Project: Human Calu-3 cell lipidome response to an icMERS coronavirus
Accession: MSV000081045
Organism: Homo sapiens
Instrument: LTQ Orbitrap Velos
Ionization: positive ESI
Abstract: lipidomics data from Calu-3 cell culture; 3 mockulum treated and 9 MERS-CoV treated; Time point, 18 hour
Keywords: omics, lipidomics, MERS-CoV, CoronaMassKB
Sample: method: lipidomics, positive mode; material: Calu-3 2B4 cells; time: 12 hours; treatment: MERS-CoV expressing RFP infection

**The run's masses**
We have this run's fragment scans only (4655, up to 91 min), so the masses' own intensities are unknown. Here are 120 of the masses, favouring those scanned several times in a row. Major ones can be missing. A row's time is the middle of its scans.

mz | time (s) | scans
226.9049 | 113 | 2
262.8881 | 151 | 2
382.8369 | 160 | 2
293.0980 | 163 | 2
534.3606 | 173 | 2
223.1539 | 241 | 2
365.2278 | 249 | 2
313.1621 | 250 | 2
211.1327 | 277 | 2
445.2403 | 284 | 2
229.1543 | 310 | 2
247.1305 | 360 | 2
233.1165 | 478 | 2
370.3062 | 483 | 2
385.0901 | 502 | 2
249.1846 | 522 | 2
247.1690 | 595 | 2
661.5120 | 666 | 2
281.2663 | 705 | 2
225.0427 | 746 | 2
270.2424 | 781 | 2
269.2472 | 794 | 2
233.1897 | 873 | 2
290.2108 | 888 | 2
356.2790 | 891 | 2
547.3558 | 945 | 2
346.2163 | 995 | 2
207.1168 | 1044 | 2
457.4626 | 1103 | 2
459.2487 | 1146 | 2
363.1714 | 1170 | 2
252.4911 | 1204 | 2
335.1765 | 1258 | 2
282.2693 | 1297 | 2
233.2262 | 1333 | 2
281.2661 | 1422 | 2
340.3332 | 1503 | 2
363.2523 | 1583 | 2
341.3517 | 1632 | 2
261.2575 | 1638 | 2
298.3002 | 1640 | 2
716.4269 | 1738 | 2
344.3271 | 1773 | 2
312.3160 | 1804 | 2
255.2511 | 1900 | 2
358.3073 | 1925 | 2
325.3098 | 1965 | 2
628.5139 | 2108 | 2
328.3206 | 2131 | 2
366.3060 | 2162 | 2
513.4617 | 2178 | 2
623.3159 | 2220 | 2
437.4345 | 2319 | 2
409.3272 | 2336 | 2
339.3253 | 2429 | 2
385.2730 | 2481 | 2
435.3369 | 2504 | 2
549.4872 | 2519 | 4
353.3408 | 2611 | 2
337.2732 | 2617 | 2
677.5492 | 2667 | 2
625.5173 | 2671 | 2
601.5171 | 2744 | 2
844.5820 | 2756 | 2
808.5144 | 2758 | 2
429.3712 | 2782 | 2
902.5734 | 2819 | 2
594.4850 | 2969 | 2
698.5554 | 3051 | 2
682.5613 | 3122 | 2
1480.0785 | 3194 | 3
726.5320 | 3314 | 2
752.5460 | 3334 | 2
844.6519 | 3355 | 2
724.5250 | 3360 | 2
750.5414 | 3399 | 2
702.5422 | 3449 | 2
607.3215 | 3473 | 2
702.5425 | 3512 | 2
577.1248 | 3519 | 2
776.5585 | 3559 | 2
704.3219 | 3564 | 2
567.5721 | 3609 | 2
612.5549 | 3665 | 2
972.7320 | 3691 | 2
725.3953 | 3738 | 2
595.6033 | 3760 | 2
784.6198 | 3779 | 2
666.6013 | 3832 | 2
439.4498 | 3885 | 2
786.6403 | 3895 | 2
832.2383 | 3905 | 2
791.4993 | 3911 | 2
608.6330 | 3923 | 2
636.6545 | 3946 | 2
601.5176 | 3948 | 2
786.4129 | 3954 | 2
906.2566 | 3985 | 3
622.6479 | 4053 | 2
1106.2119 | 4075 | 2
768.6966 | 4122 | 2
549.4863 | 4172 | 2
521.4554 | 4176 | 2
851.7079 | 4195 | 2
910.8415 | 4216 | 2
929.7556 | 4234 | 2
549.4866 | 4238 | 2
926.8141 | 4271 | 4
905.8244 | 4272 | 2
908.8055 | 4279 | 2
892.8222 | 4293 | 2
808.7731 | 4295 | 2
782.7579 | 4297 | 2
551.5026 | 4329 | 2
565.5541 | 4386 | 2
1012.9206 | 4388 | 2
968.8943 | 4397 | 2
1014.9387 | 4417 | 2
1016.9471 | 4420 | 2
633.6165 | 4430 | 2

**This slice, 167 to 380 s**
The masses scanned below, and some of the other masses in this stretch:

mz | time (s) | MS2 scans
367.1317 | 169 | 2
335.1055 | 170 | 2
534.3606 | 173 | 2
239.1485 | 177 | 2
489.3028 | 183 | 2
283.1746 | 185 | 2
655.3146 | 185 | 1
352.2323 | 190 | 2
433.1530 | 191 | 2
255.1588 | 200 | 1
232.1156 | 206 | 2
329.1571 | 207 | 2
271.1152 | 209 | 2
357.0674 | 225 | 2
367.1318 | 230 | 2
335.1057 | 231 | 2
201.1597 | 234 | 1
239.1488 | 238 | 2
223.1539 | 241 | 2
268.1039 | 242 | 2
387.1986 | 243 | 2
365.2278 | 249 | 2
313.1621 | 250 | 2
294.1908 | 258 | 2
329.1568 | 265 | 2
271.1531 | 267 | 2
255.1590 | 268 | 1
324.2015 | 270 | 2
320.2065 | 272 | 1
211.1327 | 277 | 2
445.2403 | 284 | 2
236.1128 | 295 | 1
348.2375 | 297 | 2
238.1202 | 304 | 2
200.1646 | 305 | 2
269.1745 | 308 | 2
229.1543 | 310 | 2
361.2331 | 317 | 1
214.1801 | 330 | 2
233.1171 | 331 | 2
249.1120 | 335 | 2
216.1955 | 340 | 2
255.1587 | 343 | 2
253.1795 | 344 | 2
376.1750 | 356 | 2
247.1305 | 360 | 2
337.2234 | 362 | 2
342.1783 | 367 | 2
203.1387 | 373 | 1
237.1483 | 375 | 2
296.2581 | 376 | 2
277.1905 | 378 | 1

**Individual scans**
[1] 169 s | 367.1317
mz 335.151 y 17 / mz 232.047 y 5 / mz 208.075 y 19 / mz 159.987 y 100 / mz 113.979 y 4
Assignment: The ion is C17H23N2O5S+. This scan alone may not settle the call.

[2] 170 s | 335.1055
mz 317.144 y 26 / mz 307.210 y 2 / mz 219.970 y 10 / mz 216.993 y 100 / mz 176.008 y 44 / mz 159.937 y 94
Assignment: The ion is C16H19N2O4S+. This scan alone may not settle the call. Much of the strong signal is not assigned to this ion.

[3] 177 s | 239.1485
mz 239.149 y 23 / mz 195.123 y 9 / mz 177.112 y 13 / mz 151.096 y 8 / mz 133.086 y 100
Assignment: [M+H]+ of C10H22O6; best candidate, uncertain: pentaethylene glycol, OCCOCCOCCOCCOCCO. (p = 0.68). Class: Organooxygen compounds.
Peak formulas, by exact mass: 239.149 = C10H23O6+ precursor; 195.123 = C8H19O5+ (loss of C2H4O); 177.112 = C8H17O4+ (loss of C2H6O2); 151.096 = C6H15O4+ (loss of C4H8O2); 133.086 = C6H13O3+
Candidates for C10H22O6 [M+H]+, with the chance of each: pentaethylene glycol, OCCOCCOCCOCCOCCO, p=0.68; something else, p=0.32

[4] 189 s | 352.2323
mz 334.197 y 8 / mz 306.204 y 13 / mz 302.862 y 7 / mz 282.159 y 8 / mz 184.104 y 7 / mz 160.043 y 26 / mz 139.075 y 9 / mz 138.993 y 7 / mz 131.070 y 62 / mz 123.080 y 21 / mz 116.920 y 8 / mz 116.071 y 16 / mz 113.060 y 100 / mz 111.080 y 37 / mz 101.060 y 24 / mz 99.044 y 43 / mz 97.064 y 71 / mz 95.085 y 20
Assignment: Likely formula C16H30O7 ([M+NH4]+, ion C16H34NO7+). (p = 0.83).
Peak formulas, by exact mass: 139.075 = C8H11O2+; 131.070 = C6H11O3+; 123.080 = C8H11O+; 113.060 = C6H9O2+; 111.080 = C7H11O+; 101.060 = C5H9O2+; 99.044 = C5H7O2+; 97.064 = C6H9O+; 95.085 = C7H11+

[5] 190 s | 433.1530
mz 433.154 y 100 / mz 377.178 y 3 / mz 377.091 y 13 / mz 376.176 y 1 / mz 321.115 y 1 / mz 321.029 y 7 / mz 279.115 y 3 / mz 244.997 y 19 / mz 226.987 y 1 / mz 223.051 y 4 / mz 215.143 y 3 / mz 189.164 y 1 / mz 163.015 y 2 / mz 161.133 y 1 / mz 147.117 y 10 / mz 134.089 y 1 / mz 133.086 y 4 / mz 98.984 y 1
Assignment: Candidate ion formulas, none certain: C24H27NaO4P+, score 0.08. Precursor loses C4H8 to 377.091. Low-mass fragments fit 161.133 C12H17+, 147.117 C11H15+, 133.086 C6H13O3+. Commonly read as 133.086 (polyethylene glycol unit), though other structures fit.

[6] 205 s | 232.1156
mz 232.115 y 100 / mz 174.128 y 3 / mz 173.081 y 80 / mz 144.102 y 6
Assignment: Tentative composition C8H19NNaO5+. Another ion of the same compound would help confirm this. (p = 0.70).
Peak formulas, by exact mass: 232.115 = C8H19NNaO5+ precursor; 173.081 = C8H13O4+; 144.102 = C7H14NO2+

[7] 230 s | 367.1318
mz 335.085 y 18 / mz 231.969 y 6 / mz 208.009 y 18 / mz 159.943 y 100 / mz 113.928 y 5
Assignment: The ion is C17H23N2O5S+. This scan alone may not settle the call. Much of the strong signal is not assigned to this ion.

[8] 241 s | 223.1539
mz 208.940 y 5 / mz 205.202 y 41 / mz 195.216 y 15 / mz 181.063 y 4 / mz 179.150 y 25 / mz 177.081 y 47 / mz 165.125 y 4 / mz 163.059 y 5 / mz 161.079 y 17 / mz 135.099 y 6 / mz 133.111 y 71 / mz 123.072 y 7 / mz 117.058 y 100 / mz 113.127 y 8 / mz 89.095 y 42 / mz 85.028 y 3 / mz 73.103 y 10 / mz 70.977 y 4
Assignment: The ion is C10H23O5+. This scan alone may not settle the call. Much of the strong signal is not assigned to this ion.

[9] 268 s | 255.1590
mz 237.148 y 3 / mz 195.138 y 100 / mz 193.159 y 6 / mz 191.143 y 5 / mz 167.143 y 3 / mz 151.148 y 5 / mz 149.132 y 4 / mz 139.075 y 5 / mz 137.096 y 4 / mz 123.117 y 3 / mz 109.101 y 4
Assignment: The ion is C14H23O4+. (p = 0.99).
Peak formulas, by exact mass: 195.138 = C12H19O2+ (loss of C2H4O2); 193.159 = C13H21O+ (loss of CH2O3); 191.143 = C13H19O+ (loss of CH2O2 + H2O); 151.148 = C11H19+; 149.132 = C11H17+; 139.075 = C8H11O2+; 109.101 = C8H13+

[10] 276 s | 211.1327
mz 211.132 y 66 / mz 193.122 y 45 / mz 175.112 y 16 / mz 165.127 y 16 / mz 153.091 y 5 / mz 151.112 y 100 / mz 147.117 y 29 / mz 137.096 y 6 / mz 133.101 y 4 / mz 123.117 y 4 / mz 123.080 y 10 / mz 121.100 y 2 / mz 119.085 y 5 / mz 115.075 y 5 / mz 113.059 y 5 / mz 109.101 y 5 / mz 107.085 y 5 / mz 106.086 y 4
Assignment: Likely formula C12H18O3 ([M+H]+, ion C12H19O3+). (p = 0.96). Class: Lactones.
Peak formulas, by exact mass: 211.132 = C12H19O3+ precursor; 193.122 = C12H17O2+ (loss of H2O); 175.112 = C12H15O+ (loss of 2 H2O); 165.127 = C11H17O+ (loss of CH2O2); 153.091 = C9H13O2+ (loss of C3H6O); 151.112 = C10H15O+ (loss of C2H4O2); 147.117 = C11H15+ (loss of CH2O2 + H2O); 137.096 = C9H13O+ (loss of C3H6O2); 123.117 = C9H15+ (loss of C3H4O3); 123.080 = C8H11O+ (loss of C4H8O2); 119.085 = C9H11+ (loss of C3H8O3); 115.075 = C6H11O2+ (loss of C6H8O); 113.059 = C6H9O2+ (loss of C6H10O); 109.101 = C8H13+; 107.085 = C8H11+
Candidates for C12H18O3 [M+H]+, with the chance of each: Jasmonic acid, CCC=CCC1C(=O)CCC1CC(=O)O, p=0.24; 9-ethyl-6,12-dioxatricyclo[7.2.1.01,7]dodecan-5-one, CCC12CCC3(CCCC(=O)OC3C1)O2, p=0.09; 4a,7,7-trimethyl-4,6,8,8a-tetrahydro-3H-chromene-2,5-dione, CC1(C)CC(=O)C2(C)CCC(=O)OC2C1, p=0.04; 2,5'-dimethyl-5'-vinylhexahydro-2,2'-bifuran-5(2h)-one, C=CC1(C)CCC(C2(C)CCC(=O)O2)O1, p=0.03; something else, p=0.60

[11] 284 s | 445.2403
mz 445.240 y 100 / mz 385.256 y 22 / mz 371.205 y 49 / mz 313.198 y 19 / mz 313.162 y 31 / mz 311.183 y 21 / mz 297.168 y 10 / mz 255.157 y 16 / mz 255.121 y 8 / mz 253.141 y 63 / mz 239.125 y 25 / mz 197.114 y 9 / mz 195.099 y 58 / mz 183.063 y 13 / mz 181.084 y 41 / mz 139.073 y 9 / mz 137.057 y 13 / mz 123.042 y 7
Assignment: Tentative composition C20H38NaO9+. (p = 0.69).
Peak formulas, by exact mass: 445.240 = C20H38NaO9+ precursor; 313.198 = C15H30NaO5+; 313.162 = C14H26NaO6+; 311.183 = C15H28NaO5+; 297.168 = C14H26NaO5+; 255.157 = C12H24NaO4+; 255.121 = C11H20NaO5+; 253.141 = C12H22NaO4+; 239.125 = C11H20NaO4+; 197.114 = C9H18NaO3+; 195.099 = C9H16NaO3+; 183.063 = C7H12NaO4+; 181.084 = C8H14NaO3+; 139.073 = C6H12NaO2+; 137.057 = C6H10NaO2+; 123.042 = C5H8NaO2+

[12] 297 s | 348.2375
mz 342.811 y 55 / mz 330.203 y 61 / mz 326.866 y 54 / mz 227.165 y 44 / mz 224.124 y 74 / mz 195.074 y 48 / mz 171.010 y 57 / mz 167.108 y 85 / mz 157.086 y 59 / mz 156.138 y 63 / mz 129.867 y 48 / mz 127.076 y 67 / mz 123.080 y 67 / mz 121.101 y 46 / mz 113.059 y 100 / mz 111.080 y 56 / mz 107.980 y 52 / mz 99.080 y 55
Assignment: Tentative composition C17H34NO6+. (p = 0.75).
Peak formulas, by exact mass: 227.165 = C13H23O3+; 157.086 = C8H13O3+; 156.138 = C9H18NO+; 127.076 = C7H11O2+; 123.080 = C8H11O+; 121.101 = C9H13+; 113.059 = C6H9O2+; 111.080 = C7H11O+; 99.080 = C6H11O+

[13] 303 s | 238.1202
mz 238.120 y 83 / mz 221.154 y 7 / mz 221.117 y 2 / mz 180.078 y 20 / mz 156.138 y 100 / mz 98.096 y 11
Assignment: The ion is C11H21KNO2+. Another ion of the same compound would help confirm this. (p = 0.90).
Peak formulas, by exact mass: 238.120 = C11H21KNO2+ precursor; 180.078 = C8H15KNO+ (loss of C3H6O); 156.138 = C9H18NO+ (loss of C2H3KO); 98.096 = C6H12N+

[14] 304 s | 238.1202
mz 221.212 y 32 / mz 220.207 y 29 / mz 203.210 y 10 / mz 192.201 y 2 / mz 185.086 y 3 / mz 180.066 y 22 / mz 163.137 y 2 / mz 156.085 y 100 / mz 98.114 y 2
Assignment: The ion is C11H21KNO2+. Another ion of the same compound would help confirm this. Much of the strong signal is not assigned to this ion.

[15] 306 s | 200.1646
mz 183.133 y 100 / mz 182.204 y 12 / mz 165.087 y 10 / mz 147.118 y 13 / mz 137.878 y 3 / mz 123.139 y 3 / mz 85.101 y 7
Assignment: The ion is C11H22NO2+. This scan alone may not settle the call. Much of the strong signal is not assigned to this ion.

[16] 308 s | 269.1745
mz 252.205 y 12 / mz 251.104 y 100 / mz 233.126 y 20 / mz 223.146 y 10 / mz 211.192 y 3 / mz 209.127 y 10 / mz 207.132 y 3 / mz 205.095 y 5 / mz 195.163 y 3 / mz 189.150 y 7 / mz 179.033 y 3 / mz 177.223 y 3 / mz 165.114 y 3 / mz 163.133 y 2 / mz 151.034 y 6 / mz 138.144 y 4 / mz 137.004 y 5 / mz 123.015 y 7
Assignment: The ion is C15H25O4+. This scan alone may not settle the call. Much of the strong signal is not assigned to this ion.

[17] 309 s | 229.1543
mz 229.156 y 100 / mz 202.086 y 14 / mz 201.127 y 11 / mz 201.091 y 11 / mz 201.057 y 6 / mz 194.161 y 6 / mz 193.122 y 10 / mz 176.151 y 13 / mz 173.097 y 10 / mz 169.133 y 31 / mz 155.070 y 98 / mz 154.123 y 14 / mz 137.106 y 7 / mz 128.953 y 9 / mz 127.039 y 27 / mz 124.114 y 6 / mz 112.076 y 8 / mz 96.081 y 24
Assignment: The ion is C11H21N2O3+. This scan alone may not settle the call. (p = 0.91).
Peak formulas, by exact mass: 229.156 = C11H21N2O3+ precursor; 169.133 = C9H17N2O+ (loss of C2H4O2); 155.070 = C8H11O3+ (loss of C3H10N2); 154.123 = C9H16NO+ (loss of C2H5NO2); 127.039 = C6H7O3+; 112.076 = C6H10NO+; 96.081 = C6H10N+

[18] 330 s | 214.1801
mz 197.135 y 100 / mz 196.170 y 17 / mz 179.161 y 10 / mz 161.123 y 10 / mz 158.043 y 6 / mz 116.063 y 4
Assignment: Tentative composition C12H24NO2+. This scan alone may not settle the call. Much of the strong signal is not assigned to this ion.

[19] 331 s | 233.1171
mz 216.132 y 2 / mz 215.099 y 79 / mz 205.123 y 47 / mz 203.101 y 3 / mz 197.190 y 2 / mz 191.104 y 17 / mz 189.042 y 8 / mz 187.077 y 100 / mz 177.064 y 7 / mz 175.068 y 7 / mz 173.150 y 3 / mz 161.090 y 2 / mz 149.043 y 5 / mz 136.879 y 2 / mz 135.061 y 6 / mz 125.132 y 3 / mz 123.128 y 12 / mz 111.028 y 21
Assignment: The ion is C14H17O3+. This scan alone may not settle the call.

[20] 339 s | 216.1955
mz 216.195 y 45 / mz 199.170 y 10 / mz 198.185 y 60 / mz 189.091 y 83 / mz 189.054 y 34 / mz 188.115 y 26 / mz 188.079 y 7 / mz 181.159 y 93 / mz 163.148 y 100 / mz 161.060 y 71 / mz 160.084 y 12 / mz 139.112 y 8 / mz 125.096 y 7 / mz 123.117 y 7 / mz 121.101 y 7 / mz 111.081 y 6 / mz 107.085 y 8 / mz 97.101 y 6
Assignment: The ion is C12H26NO2+. (p = 0.96).
Peak formulas, by exact mass: 216.195 = C12H26NO2+ precursor; 199.170 = C12H23O2+ (loss of NH3); 198.185 = C12H24NO+ (loss of H2O); 181.159 = C12H21O+ (loss of H2O + NH3); 163.148 = C12H19+ (loss of 2 H2O + NH3); 139.112 = C9H15O+; 123.117 = C9H15+; 121.101 = C9H13+; 111.081 = C7H11O+; 107.085 = C8H11+; 97.101 = C7H13+

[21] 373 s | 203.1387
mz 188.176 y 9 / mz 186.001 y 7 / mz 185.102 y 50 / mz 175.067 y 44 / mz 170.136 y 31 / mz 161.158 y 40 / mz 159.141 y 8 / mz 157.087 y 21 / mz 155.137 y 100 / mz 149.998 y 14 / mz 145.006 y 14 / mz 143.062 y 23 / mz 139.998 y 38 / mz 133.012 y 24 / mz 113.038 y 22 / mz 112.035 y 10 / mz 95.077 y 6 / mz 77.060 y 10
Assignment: Tentative composition C9H19N2O3+. This scan alone may not settle the call. Much of the strong signal is not assigned to this ion.

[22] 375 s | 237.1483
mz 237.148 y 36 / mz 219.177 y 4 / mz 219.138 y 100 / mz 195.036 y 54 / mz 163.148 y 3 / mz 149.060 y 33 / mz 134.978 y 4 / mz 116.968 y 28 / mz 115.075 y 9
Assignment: Likely formula C14H20O3 ([M+H]+, ion C14H21O3+). (p = 0.99). Class: Organooxygen compounds.
Peak formulas, by exact mass: 237.148 = C14H21O3+ precursor; 219.138 = C14H19O2+ (loss of H2O); 149.060 = C9H9O2+ (loss of C5H12O); 115.075 = C6H11O2+

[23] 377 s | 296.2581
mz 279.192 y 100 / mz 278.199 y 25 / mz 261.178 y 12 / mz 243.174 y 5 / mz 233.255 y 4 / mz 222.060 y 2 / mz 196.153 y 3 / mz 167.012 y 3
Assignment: The ion is C18H34NO2+. This scan alone may not settle the call. Much of the strong signal is not assigned to this ion.

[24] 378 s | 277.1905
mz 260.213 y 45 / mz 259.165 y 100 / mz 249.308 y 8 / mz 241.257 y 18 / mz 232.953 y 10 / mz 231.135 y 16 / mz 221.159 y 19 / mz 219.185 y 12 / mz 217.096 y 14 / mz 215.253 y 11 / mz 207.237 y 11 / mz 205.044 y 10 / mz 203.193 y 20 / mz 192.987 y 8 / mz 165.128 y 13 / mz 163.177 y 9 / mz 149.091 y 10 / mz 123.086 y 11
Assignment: Tentative composition C16H25N2O2+. This scan alone may not settle the call. Much of the strong signal is not assigned to this ion.

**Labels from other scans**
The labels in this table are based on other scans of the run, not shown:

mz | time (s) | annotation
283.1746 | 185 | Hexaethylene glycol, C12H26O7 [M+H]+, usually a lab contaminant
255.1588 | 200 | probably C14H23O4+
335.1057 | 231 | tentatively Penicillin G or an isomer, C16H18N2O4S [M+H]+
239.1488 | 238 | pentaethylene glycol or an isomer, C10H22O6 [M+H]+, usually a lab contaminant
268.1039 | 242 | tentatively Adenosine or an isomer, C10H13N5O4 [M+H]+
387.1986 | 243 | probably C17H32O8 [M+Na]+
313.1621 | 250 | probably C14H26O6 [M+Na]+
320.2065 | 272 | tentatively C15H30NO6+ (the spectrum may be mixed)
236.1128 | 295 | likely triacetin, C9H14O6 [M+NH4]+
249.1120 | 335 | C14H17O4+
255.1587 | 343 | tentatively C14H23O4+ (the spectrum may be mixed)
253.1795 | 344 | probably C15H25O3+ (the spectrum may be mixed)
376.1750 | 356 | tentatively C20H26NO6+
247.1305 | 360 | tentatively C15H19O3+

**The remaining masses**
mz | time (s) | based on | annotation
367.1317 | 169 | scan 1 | probably C17H23N2O5S+
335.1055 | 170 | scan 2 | probably C16H19N2O4S+ (the spectrum may be mixed)
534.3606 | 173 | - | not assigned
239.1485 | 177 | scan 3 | tentatively pentaethylene glycol, C10H22O6 [M+H]+, usually a lab contaminant
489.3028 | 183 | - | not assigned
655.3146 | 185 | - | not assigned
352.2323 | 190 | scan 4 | probably C16H30O7 [M+NH4]+
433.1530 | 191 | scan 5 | not assigned
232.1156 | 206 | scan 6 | tentatively C8H19NNaO5+
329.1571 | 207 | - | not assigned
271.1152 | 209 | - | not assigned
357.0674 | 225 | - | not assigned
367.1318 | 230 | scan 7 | probably C17H23N2O5S+ (the spectrum may be mixed)
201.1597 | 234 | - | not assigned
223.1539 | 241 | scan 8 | probably C10H23O5+ (the spectrum may be mixed)
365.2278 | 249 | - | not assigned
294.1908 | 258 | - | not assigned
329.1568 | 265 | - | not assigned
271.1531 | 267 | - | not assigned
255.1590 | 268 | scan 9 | C14H23O4+
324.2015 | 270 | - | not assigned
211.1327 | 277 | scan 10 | probably C12H18O3 [M+H]+
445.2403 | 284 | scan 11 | tentatively C20H38NaO9+
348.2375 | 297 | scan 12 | tentatively C17H34NO6+
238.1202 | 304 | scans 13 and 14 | probably C11H21KNO2+
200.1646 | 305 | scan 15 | probably C11H22NO2+ (the spectrum may be mixed)
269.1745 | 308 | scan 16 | probably C15H25O4+ (the spectrum may be mixed)
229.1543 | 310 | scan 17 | probably C11H21N2O3+
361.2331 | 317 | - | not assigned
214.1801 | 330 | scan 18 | tentatively C12H24NO2+ (the spectrum may be mixed)
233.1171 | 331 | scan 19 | probably C14H17O3+
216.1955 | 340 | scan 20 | C12H26NO2+
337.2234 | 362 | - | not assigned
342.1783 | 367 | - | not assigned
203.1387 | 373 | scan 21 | tentatively C9H19N2O3+ (the spectrum may be mixed)
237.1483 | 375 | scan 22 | probably C14H20O3 [M+H]+
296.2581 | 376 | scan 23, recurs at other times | probably C18H34NO2+ (the spectrum may be mixed) (perhaps background, or a peak's tail)
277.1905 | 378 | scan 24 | tentatively C16H25N2O2+ (the spectrum may be mixed)